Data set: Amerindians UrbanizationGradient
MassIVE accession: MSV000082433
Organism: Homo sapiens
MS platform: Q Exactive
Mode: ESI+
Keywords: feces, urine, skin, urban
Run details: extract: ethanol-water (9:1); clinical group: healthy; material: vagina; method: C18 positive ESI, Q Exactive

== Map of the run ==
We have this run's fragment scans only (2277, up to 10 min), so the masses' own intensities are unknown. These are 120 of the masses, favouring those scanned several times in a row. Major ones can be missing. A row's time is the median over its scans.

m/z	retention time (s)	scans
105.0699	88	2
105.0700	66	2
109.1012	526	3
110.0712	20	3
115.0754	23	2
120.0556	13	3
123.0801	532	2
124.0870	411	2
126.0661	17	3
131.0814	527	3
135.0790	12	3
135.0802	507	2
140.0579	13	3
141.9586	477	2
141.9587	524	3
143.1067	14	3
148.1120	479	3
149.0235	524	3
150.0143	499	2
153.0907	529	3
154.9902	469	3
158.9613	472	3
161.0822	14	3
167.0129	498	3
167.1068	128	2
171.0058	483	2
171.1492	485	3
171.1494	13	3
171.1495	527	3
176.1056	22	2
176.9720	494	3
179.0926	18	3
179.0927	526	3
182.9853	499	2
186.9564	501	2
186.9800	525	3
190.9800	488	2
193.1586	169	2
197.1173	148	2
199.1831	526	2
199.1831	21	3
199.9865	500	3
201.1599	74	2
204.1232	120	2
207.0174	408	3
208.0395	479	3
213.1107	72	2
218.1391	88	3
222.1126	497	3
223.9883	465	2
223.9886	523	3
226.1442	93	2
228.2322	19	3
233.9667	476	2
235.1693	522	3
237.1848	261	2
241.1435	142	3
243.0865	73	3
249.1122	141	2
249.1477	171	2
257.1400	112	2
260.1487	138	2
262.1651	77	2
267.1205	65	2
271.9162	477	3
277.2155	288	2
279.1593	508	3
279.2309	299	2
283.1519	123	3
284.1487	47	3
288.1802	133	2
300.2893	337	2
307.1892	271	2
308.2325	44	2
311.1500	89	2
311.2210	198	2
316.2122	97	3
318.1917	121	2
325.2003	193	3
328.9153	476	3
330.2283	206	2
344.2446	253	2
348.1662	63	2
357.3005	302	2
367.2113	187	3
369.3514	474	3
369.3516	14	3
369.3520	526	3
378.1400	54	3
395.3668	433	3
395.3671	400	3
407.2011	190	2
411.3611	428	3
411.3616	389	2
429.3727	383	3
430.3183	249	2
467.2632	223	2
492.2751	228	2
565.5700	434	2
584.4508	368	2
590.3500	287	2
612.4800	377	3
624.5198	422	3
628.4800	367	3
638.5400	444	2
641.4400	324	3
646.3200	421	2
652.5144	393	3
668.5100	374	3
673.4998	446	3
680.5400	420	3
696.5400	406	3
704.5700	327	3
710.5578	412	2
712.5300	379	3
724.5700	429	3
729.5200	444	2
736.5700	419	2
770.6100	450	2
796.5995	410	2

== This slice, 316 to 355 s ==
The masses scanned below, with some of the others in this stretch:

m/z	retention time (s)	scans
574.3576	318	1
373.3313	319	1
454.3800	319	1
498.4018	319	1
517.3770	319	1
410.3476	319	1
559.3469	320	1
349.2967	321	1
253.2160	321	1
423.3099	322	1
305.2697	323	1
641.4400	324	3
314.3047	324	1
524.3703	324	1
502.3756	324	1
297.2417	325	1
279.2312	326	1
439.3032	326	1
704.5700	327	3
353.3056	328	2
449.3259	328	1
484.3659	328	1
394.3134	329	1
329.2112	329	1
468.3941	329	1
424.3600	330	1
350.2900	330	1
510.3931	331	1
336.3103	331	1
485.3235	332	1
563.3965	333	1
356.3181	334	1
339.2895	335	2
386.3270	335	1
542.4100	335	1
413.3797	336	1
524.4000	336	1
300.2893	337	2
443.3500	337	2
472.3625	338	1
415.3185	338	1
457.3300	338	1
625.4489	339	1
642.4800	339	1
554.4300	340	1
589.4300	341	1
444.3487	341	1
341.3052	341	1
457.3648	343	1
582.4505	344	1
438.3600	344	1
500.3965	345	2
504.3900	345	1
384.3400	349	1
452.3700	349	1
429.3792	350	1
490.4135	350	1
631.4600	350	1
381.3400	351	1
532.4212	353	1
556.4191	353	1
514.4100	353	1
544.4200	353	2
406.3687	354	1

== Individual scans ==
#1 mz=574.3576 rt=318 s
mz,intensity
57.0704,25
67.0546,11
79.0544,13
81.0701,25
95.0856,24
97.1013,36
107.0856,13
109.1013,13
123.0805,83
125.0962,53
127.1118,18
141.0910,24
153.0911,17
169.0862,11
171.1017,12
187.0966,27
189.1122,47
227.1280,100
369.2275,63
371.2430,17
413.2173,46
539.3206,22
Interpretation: Ion formula probably C29H52NO10+.
Assigned peaks: m/z 539.3206 C29H47O9+ (H2O + NH3 lost) | m/z 413.2173 C21H33O8+ (C8H19NO2 lost) | m/z 371.2430 C20H35O6+ | m/z 369.2275 C20H33O6+ | m/z 227.1280 C12H19O4+ | m/z 189.1122 C9H17O4+ | m/z 187.0966 C9H15O4+ | m/z 171.1017 C9H15O3+ | m/z 169.0862 C9H13O3+ | m/z 153.0911 C9H13O2+ | m/z 141.0910 C8H13O2+ | m/z 127.1118 C8H15O+ | m/z 109.1013 C8H13+ | m/z 107.0856 C8H11+ | m/z 97.1013 C7H13+ | m/z 95.0856 C7H11+ | m/z 81.0701 C6H9+ | m/z 79.0544 C6H7+ | m/z 67.0546 C5H7+ | m/z 57.0704 C4H9+

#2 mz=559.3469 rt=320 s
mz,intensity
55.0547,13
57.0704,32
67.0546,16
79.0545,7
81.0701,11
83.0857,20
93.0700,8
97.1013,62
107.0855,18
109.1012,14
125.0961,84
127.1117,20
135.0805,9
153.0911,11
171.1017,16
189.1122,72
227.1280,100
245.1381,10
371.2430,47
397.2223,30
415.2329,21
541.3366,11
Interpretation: Ion formula probably C29H51O10+.
Assigned peaks: m/z 541.3366 C29H49O9+ (H2O lost) | m/z 415.2329 C21H35O8+ (C8H16O2 lost) | m/z 397.2223 C21H33O7+ (C8H18O3 lost) | m/z 371.2430 C20H35O6+ (C9H16O4 lost) | m/z 245.1381 C12H21O5+ | m/z 227.1280 C12H19O4+ | m/z 189.1122 C9H17O4+ | m/z 171.1017 C9H15O3+ | m/z 153.0911 C9H13O2+ | m/z 135.0805 C9H11O+ | m/z 127.1117 C8H15O+ | m/z 109.1012 C8H13+ | m/z 107.0855 C8H11+ | m/z 97.1013 C7H13+ | m/z 93.0700 C7H9+ | m/z 83.0857 C6H11+ | m/z 81.0701 C6H9+ | m/z 79.0545 C6H7+ | m/z 67.0546 C5H7+ | m/z 57.0704 C4H9+ | m/z 55.0547 C4H7+

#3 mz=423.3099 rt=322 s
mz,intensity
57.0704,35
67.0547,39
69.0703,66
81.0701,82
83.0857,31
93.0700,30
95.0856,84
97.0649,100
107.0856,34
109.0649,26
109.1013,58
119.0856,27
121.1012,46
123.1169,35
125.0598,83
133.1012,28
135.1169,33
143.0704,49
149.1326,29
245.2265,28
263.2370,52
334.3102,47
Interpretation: Likely formula C25H42O5 ([M+H]+, ion C25H43O5+).
Assigned peaks: m/z 263.2370 C18H31O+ (C7H12O4 lost) | m/z 245.2265 C18H29+ (C7H14O5 lost) | m/z 149.1326 C11H17+ | m/z 143.0704 C7H11O3+ | m/z 135.1169 C10H15+ | m/z 125.0598 C7H9O2+ | m/z 123.1169 C9H15+ | m/z 119.0856 C9H11+ | m/z 109.1013 C8H13+ | m/z 109.0649 C7H9O+ | m/z 107.0856 C8H11+ | m/z 97.0649 C6H9O+ | m/z 95.0856 C7H11+ | m/z 93.0700 C7H9+ | m/z 83.0857 C6H11+ | m/z 81.0701 C6H9+ | m/z 69.0703 C5H9+ | m/z 67.0547 C5H7+ | m/z 57.0704 C4H9+

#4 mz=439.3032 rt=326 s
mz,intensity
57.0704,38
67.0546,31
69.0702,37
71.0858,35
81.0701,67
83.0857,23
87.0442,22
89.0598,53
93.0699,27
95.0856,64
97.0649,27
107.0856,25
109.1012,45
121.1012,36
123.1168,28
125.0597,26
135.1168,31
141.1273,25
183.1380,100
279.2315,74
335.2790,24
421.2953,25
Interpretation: Tentative formulas, best first: C25H43O6+, score 0.68; C23H44NaO6+, score 0.14. Assuming C25H43O6+: fragments: 421.2953 C25H41O5+, 335.2790 C18H39O5+, 279.2315 C18H31O2+, 183.1380 C11H19O2+, 141.1273 C9H17O+, 135.1168 C10H15+, 125.0597 C7H9O2+, 123.1168 C9H15+, 109.1012 C8H13+, 107.0856 C8H11+, 97.0649 C6H9O+, 95.0856 C7H11+, 93.0699 C7H9+, 87.0442 C4H7O2+, 83.0857 C6H11+, 81.0701 C6H9+, 71.0858 C5H11+, 69.0702 C5H9+, 67.0546 C5H7+, 57.0704 C4H9+. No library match. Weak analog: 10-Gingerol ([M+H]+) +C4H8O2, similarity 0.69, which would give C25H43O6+.

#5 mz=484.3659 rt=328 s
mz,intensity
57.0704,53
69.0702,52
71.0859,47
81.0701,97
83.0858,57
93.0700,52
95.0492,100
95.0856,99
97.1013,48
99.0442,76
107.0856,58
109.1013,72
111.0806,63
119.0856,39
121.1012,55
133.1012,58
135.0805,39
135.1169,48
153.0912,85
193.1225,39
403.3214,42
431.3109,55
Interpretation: Small ions: 135.1169 C10H15+, 119.0856 C9H11+, 109.1013 C8H13+, 107.0856 C8H11+, 97.1013 C7H13+, 95.0856 C7H11+, 93.0700 C7H9+, 83.0858 C6H11+, 81.0701 C6H9+, 71.0859 C5H11+, 69.0702 C5H9+, 57.0704 C4H9+. Tentative formulas, best first: C27H50NO6+, score 0.27. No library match.

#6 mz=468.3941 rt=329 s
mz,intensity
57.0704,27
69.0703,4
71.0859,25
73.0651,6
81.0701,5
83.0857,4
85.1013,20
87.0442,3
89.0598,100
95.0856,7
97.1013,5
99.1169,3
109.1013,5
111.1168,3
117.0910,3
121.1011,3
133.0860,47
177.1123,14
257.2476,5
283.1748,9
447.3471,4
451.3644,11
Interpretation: Small ions: 97.1013 C7H13+, 95.0856 C7H11+, 89.0598 C4H9O2+, 85.1013 C6H13+, 81.0701 C6H9+, 73.0651 C4H9O+, 71.0859 C5H11+, 57.0704 C4H9+. Formula: undetermined. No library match.

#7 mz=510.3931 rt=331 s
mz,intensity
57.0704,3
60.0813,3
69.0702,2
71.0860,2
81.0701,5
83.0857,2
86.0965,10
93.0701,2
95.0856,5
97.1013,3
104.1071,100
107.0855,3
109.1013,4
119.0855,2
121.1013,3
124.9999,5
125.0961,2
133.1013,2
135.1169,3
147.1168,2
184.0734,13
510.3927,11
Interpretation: Likely formula C26H56NO6P ([M+H]+, ion C26H57NO6P+).
Assigned peaks: m/z 510.3927 C26H57NO6P+ (precursor) | m/z 184.0734 C5H15NO4P+ | m/z 124.9999 C2H6O4P+ | m/z 109.1013 C8H13+ | m/z 104.1071 C5H14NO+ | m/z 95.0856 C7H11+ | m/z 86.0965 C5H12N+ | m/z 81.0701 C6H9+

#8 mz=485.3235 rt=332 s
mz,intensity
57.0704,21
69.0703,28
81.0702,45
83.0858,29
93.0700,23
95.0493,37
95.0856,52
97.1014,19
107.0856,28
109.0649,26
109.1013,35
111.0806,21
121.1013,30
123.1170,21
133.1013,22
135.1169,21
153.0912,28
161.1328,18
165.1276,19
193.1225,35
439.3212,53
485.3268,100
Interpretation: Composition C30H45O5+; not identified further. This scan alone may not settle the call.
Assigned peaks: m/z 485.3268 C30H45O5+ (precursor) | m/z 439.3212 C29H43O3+ (CH2O2 lost) | m/z 193.1225 C12H17O2+ | m/z 165.1276 C11H17O+ | m/z 161.1328 C12H17+ | m/z 153.0912 C9H13O2+ | m/z 135.1169 C10H15+ | m/z 123.1170 C9H15+ | m/z 111.0806 C7H11O+ | m/z 109.1013 C8H13+ | m/z 109.0649 C7H9O+ | m/z 107.0856 C8H11+ | m/z 97.1014 C7H13+ | m/z 95.0856 C7H11+ | m/z 95.0493 C6H7O+ | m/z 93.0700 C7H9+ | m/z 83.0858 C6H11+ | m/z 81.0702 C6H9+ | m/z 69.0703 C5H9+ | m/z 57.0704 C4H9+

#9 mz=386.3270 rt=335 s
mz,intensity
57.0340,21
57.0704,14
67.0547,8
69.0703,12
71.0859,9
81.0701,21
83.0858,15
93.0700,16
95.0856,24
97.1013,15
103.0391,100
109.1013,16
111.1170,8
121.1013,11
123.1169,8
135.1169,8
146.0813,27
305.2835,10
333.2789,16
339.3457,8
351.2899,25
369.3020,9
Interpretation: Ion formula probably C22H44NO4+. This scan alone may not settle the call.
Assigned peaks: m/z 369.3020 C22H41O4+ (NH3 lost) | m/z 351.2899 C22H39O3+ (H2O + NH3 lost) | m/z 333.2789 C22H37O2+ (2 H2O + NH3 lost) | m/z 305.2835 C21H37O+ | m/z 135.1169 C10H15+ | m/z 123.1169 C9H15+ | m/z 111.1170 C8H15+ | m/z 109.1013 C8H13+ | m/z 103.0391 C4H7O3+ | m/z 97.1013 C7H13+ | m/z 95.0856 C7H11+ | m/z 93.0700 C7H9+ | m/z 83.0858 C6H11+ | m/z 81.0701 C6H9+ | m/z 71.0859 C5H11+ | m/z 69.0703 C5H9+ | m/z 67.0547 C5H7+ | m/z 57.0704 C4H9+ | m/z 57.0340 C3H5O+

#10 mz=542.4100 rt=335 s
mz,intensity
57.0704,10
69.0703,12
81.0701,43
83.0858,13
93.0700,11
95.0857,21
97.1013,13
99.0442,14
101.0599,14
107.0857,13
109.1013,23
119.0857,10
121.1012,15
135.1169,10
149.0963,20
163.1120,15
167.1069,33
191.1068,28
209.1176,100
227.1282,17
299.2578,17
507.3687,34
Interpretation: Small ions: 163.1120 C11H15O+, 135.1169 C10H15+, 119.0857 C9H11+, 109.1013 C8H13+, 107.0857 C8H11+, 97.1013 C7H13+, 95.0857 C7H11+, 93.0700 C7H9+, 83.0858 C6H11+, 81.0701 C6H9+, 69.0703 C5H9+, 57.0704 C4H9+. Formula: undetermined. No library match.

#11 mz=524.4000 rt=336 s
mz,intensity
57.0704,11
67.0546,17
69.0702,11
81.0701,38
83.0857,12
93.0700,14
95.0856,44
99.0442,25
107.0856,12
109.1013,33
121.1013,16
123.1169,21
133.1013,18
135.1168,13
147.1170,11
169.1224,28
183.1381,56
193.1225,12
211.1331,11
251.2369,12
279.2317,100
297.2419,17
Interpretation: Small ions: 147.1170 C11H15+, 135.1168 C10H15+, 123.1169 C9H15+, 109.1013 C8H13+, 107.0856 C8H11+, 95.0856 C7H11+, 93.0700 C7H9+, 83.0857 C6H11+, 81.0701 C6H9+, 69.0702 C5H9+, 67.0546 C5H7+, 57.0704 C4H9+. Formula: undetermined. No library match.

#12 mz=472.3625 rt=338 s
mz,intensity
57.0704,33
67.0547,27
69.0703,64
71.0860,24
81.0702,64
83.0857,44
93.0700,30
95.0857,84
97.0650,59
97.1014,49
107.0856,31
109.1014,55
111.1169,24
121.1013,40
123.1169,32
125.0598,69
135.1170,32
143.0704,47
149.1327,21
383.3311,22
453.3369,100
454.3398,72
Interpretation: Ion formula probably C26H50NO6+. This ion alone may not settle the call.
Assigned peaks: m/z 149.1327 C11H17+ | m/z 143.0704 C7H11O3+ | m/z 135.1170 C10H15+ | m/z 125.0598 C7H9O2+ | m/z 123.1169 C9H15+ | m/z 111.1169 C8H15+ | m/z 109.1014 C8H13+ | m/z 107.0856 C8H11+ | m/z 97.1014 C7H13+ | m/z 97.0650 C6H9O+ | m/z 95.0857 C7H11+ | m/z 93.0700 C7H9+ | m/z 83.0857 C6H11+ | m/z 81.0702 C6H9+ | m/z 71.0860 C5H11+ | m/z 69.0703 C5H9+ | m/z 67.0547 C5H7+ | m/z 57.0704 C4H9+

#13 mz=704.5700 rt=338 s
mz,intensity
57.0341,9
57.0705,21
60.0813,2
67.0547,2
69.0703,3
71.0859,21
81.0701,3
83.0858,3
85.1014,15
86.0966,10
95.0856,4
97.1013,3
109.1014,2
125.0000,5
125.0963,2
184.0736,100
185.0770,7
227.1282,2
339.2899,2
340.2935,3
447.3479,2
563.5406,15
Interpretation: Small ions: 86.0966 C5H12N+, 85.1014 C6H13+, 71.0859 C5H11+, 57.0705 C4H9+, 57.0341 C3H5O+. Formula: undetermined. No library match.

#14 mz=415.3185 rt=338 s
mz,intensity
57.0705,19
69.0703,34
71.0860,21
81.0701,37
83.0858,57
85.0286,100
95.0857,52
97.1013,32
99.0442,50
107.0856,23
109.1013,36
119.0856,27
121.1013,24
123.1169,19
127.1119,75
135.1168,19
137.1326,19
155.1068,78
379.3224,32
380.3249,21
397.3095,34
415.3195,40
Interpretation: Likely formula C27H42O3 ([M+H]+, ion C27H43O3+).
Assigned peaks: m/z 415.3195 C27H43O3+ (precursor) | m/z 397.3095 C27H41O2+ (H2O lost) | m/z 155.1068 C9H15O2+ | m/z 137.1326 C10H17+ | m/z 135.1168 C10H15+ | m/z 127.1119 C8H15O+ | m/z 123.1169 C9H15+ | m/z 119.0856 C9H11+ | m/z 109.1013 C8H13+ | m/z 107.0856 C8H11+ | m/z 99.0442 C5H7O2+ | m/z 97.1013 C7H13+ | m/z 95.0857 C7H11+ | m/z 85.0286 C4H5O2+ | m/z 83.0858 C6H11+ | m/z 81.0701 C6H9+ | m/z 71.0860 C5H11+ | m/z 69.0703 C5H9+ | m/z 57.0705 C4H9+

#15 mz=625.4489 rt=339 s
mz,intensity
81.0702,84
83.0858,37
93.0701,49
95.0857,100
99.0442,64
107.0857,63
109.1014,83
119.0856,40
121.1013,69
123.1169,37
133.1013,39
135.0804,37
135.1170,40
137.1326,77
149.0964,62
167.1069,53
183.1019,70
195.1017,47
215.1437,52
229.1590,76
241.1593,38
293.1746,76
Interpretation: Small ions: 149.0964 C10H13O+, 137.1326 C10H17+, 135.1170 C10H15+, 123.1169 C9H15+, 119.0856 C9H11+, 109.1014 C8H13+, 107.0857 C8H11+, 95.0857 C7H11+, 93.0701 C7H9+, 83.0858 C6H11+, 81.0702 C6H9+. Tentative formulas, best first: C39H61O6+, score 0.18. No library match.

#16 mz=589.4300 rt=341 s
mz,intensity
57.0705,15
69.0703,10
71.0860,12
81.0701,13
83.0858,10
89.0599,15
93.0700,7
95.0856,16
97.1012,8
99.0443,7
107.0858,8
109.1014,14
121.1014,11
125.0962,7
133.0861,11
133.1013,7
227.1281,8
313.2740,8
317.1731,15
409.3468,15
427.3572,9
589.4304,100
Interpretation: [M+Na]+ of C30H62O9; a weak lead is CCCCCCCCCCCCCCOCCOCCOCCOCCOCCOCCOCCOCCO or something close to it. This ion alone may not settle the call.
Assigned peaks: m/z 589.4304 C30H62NaO9+ (precursor) | m/z 313.2740 C19H37O3+ | m/z 227.1281 C12H19O4+ | m/z 109.1014 C8H13+ | m/z 107.0858 C8H11+ | m/z 99.0443 C5H7O2+ | m/z 97.1012 C7H13+ | m/z 95.0856 C7H11+ | m/z 93.0700 C7H9+ | m/z 89.0599 C4H9O2+ | m/z 83.0858 C6H11+ | m/z 81.0701 C6H9+ | m/z 71.0860 C5H11+ | m/z 69.0703 C5H9+ | m/z 57.0705 C4H9+

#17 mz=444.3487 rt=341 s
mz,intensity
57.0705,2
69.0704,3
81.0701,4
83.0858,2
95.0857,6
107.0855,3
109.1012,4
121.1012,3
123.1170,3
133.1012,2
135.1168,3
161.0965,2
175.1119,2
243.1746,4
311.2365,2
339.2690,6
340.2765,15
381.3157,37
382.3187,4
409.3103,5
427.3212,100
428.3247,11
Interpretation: Mass differences fit NH3 to 427.3212. Tentative formulas, best first: C28H46NO3+, score 0.77. Assuming C28H46NO3+: peaks explained: 427.3212 C28H43O3+, 409.3103 C28H41O2+, 381.3157 C27H41O+, 339.2690 C24H35O+, 109.1012 C8H13+, 95.0857 C7H11+. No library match.

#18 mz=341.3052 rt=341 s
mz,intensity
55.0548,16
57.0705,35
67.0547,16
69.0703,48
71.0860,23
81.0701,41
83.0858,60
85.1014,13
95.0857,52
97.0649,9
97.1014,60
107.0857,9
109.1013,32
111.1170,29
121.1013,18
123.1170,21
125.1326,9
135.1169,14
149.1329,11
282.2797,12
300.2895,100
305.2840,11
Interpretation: Composition C21H41O3+; not identified further.
Assigned peaks: m/z 305.2840 C21H37O+ (2 H2O lost) | m/z 149.1329 C11H17+ | m/z 135.1169 C10H15+ | m/z 125.1326 C9H17+ | m/z 123.1170 C9H15+ | m/z 111.1170 C8H15+ | m/z 109.1013 C8H13+ | m/z 107.0857 C8H11+ | m/z 97.1014 C7H13+ | m/z 97.0649 C6H9O+ | m/z 95.0857 C7H11+ | m/z 85.1014 C6H13+ | m/z 83.0858 C6H11+ | m/z 81.0701 C6H9+ | m/z 71.0860 C5H11+ | m/z 69.0703 C5H9+ | m/z 67.0547 C5H7+ | m/z 57.0705 C4H9+ | m/z 55.0548 C4H7+

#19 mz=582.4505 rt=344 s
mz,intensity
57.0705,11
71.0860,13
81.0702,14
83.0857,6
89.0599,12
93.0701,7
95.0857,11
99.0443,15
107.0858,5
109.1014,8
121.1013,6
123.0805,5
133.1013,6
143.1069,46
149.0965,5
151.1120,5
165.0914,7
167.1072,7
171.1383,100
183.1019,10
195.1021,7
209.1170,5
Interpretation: Tentative formulas, best first: C37H60NO4+, score 0.72; C30H65NO7P+, score 0.11. Assuming C37H60NO4+: assigned ions: 209.1170 C12H17O3+, 195.1021 C11H15O3+, 183.1019 C10H15O3+, 171.1383 C10H19O2+, 167.1072 C10H15O2+, 165.0914 C10H13O2+, 151.1120 C10H15O+, 149.0965 C10H13O+, 143.1069 C8H15O2+, 109.1014 C8H13+, 107.0858 C8H11+, 99.0443 C5H7O2+, 95.0857 C7H11+, 93.0701 C7H9+, 83.0857 C6H11+, 81.0702 C6H9+, 71.0860 C5H11+, 57.0705 C4H9+. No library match.

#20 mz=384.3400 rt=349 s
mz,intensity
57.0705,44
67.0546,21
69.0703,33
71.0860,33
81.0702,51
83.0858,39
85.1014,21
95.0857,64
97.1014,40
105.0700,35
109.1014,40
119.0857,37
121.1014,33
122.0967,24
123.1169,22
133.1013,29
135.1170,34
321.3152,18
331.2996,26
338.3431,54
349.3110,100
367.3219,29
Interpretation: Small ions: 135.1170 C10H15+, 123.1169 C9H15+, 122.0967 C8H12N+, 119.0857 C9H11+, 109.1014 C8H13+, 105.0700 C8H9+, 97.1014 C7H13+, 95.0857 C7H11+, 85.1014 C6H13+, 83.0858 C6H11+, 81.0702 C6H9+, 71.0860 C5H11+, 69.0703 C5H9+, 67.0546 C5H7+, 57.0705 C4H9+. Formula: undetermined. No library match.

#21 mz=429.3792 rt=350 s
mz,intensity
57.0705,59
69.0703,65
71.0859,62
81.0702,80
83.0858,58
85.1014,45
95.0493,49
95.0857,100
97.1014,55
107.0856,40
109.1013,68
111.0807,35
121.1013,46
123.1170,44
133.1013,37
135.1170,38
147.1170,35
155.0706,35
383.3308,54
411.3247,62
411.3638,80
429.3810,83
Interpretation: Small ions: 155.0706 C8H11O3+, 147.1170 C11H15+, 135.1170 C10H15+, 123.1170 C9H15+, 111.0807 C7H11O+, 109.1013 C8H13+, 107.0856 C8H11+, 97.1014 C7H13+, 95.0857 C7H11+, 95.0493 C6H7O+, 85.1014 C6H13+, 83.0858 C6H11+, 81.0702 C6H9+, 71.0859 C5H11+, 69.0703 C5H9+, 57.0705 C4H9+. Formula: undetermined. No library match.

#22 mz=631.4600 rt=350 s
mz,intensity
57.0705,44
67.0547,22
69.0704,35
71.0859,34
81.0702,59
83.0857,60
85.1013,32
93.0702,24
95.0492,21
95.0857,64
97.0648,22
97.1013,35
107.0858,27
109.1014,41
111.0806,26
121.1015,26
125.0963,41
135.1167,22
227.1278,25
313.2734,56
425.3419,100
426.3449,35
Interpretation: Small ions: 135.1167 C10H15+, 111.0806 C7H11O+, 109.1014 C8H13+, 107.0858 C8H11+, 97.1013 C7H13+, 95.0857 C7H11+, 93.0702 C7H9+, 85.1013 C6H13+, 83.0857 C6H11+, 81.0702 C6H9+, 71.0859 C5H11+, 69.0704 C5H9+, 67.0547 C5H7+, 57.0705 C4H9+. Tentative formulas, best first: C38H63O7+, score 0.23. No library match.

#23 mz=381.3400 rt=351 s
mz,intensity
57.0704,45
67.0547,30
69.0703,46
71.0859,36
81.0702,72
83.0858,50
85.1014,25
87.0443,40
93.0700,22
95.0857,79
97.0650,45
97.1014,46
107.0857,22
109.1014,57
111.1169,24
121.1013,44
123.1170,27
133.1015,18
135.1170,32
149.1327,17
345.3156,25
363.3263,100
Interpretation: Small ions: 149.1327 C11H17+, 135.1170 C10H15+, 123.1170 C9H15+, 111.1169 C8H15+, 109.1014 C8H13+, 107.0857 C8H11+, 97.1014 C7H13+, 97.0650 C6H9O+, 95.0857 C7H11+, 93.0700 C7H9+, 87.0443 C4H7O2+, 85.1014 C6H13+, 83.0858 C6H11+, 81.0702 C6H9+, 71.0859 C5H11+, 69.0703 C5H9+, 67.0547 C5H7+, 57.0704 C4H9+. Formula: undetermined. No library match.

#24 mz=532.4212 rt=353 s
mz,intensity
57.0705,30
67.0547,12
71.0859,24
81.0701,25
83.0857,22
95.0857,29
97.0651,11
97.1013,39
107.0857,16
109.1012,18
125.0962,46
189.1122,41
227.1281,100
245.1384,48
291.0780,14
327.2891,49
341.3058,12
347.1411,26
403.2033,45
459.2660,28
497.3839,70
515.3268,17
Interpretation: Ion formula probably C29H58NO7+.
Assigned peaks: m/z 497.3839 C29H53O6+ (H2O + NH3 lost) | m/z 341.3058 C21H41O3+ (C8H17NO4 lost) | m/z 327.2891 C20H39O3+ | m/z 245.1384 C12H21O5+ | m/z 227.1281 C12H19O4+ | m/z 189.1122 C9H17O4+ | m/z 109.1012 C8H13+ | m/z 107.0857 C8H11+ | m/z 97.1013 C7H13+ | m/z 97.0651 C6H9O+ | m/z 95.0857 C7H11+ | m/z 83.0857 C6H11+ | m/z 81.0701 C6H9+ | m/z 71.0859 C5H11+ | m/z 67.0547 C5H7+ | m/z 57.0705 C4H9+

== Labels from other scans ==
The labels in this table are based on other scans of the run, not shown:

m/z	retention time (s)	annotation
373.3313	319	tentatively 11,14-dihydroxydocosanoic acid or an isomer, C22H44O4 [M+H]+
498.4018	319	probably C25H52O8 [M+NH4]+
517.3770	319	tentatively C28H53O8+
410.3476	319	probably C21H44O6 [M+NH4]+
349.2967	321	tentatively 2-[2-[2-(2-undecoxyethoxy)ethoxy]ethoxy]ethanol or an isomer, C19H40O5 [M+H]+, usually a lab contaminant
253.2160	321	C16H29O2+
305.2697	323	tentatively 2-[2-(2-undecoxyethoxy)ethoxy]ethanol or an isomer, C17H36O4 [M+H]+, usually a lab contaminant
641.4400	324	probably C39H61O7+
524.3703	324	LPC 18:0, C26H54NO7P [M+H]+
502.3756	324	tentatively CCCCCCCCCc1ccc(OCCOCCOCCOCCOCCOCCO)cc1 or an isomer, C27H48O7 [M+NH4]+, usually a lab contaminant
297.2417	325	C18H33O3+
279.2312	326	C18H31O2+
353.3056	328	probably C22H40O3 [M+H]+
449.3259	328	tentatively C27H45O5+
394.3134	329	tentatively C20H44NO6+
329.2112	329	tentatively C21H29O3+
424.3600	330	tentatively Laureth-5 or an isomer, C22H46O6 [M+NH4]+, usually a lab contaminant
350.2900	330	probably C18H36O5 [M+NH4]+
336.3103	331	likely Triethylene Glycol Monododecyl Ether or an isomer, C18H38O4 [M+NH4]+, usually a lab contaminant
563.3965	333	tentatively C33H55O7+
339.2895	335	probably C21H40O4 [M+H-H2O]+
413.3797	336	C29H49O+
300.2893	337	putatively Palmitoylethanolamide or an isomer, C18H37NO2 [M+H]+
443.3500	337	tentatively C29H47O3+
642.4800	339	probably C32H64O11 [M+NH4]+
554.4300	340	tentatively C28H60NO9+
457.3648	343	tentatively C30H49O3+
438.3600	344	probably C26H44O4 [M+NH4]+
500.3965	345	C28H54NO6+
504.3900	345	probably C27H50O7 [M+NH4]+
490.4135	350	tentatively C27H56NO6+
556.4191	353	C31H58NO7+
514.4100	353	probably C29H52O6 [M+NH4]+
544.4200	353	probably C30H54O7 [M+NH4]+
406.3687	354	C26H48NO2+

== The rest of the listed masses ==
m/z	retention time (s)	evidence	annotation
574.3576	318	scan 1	tentatively C29H52NO10+
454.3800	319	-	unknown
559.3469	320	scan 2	tentatively C29H51O10+
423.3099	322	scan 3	probably C25H42O5 [M+H]+
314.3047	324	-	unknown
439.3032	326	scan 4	unknown
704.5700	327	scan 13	unknown
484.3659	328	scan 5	unknown
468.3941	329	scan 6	unknown
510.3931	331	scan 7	probably C26H56NO6P [M+H]+
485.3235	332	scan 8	probably C30H45O5+
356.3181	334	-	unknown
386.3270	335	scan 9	tentatively C22H44NO4+
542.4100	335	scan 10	unknown
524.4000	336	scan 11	unknown
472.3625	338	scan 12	tentatively C26H50NO6+
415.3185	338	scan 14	probably C27H42O3 [M+H]+
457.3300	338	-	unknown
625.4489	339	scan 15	unknown
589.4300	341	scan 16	tentatively CCCCCCCCCCCCCCOCCOCCOCCOCCOCCOCCOCCOCCO or an isomer, C30H62O9 [M+Na]+, usually a lab contaminant
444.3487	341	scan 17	unknown
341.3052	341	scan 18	C21H41O3+
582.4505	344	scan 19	unknown
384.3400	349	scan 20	unknown
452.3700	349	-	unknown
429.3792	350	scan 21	unknown
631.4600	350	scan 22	unknown
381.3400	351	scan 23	unknown
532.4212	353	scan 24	tentatively C29H58NO7+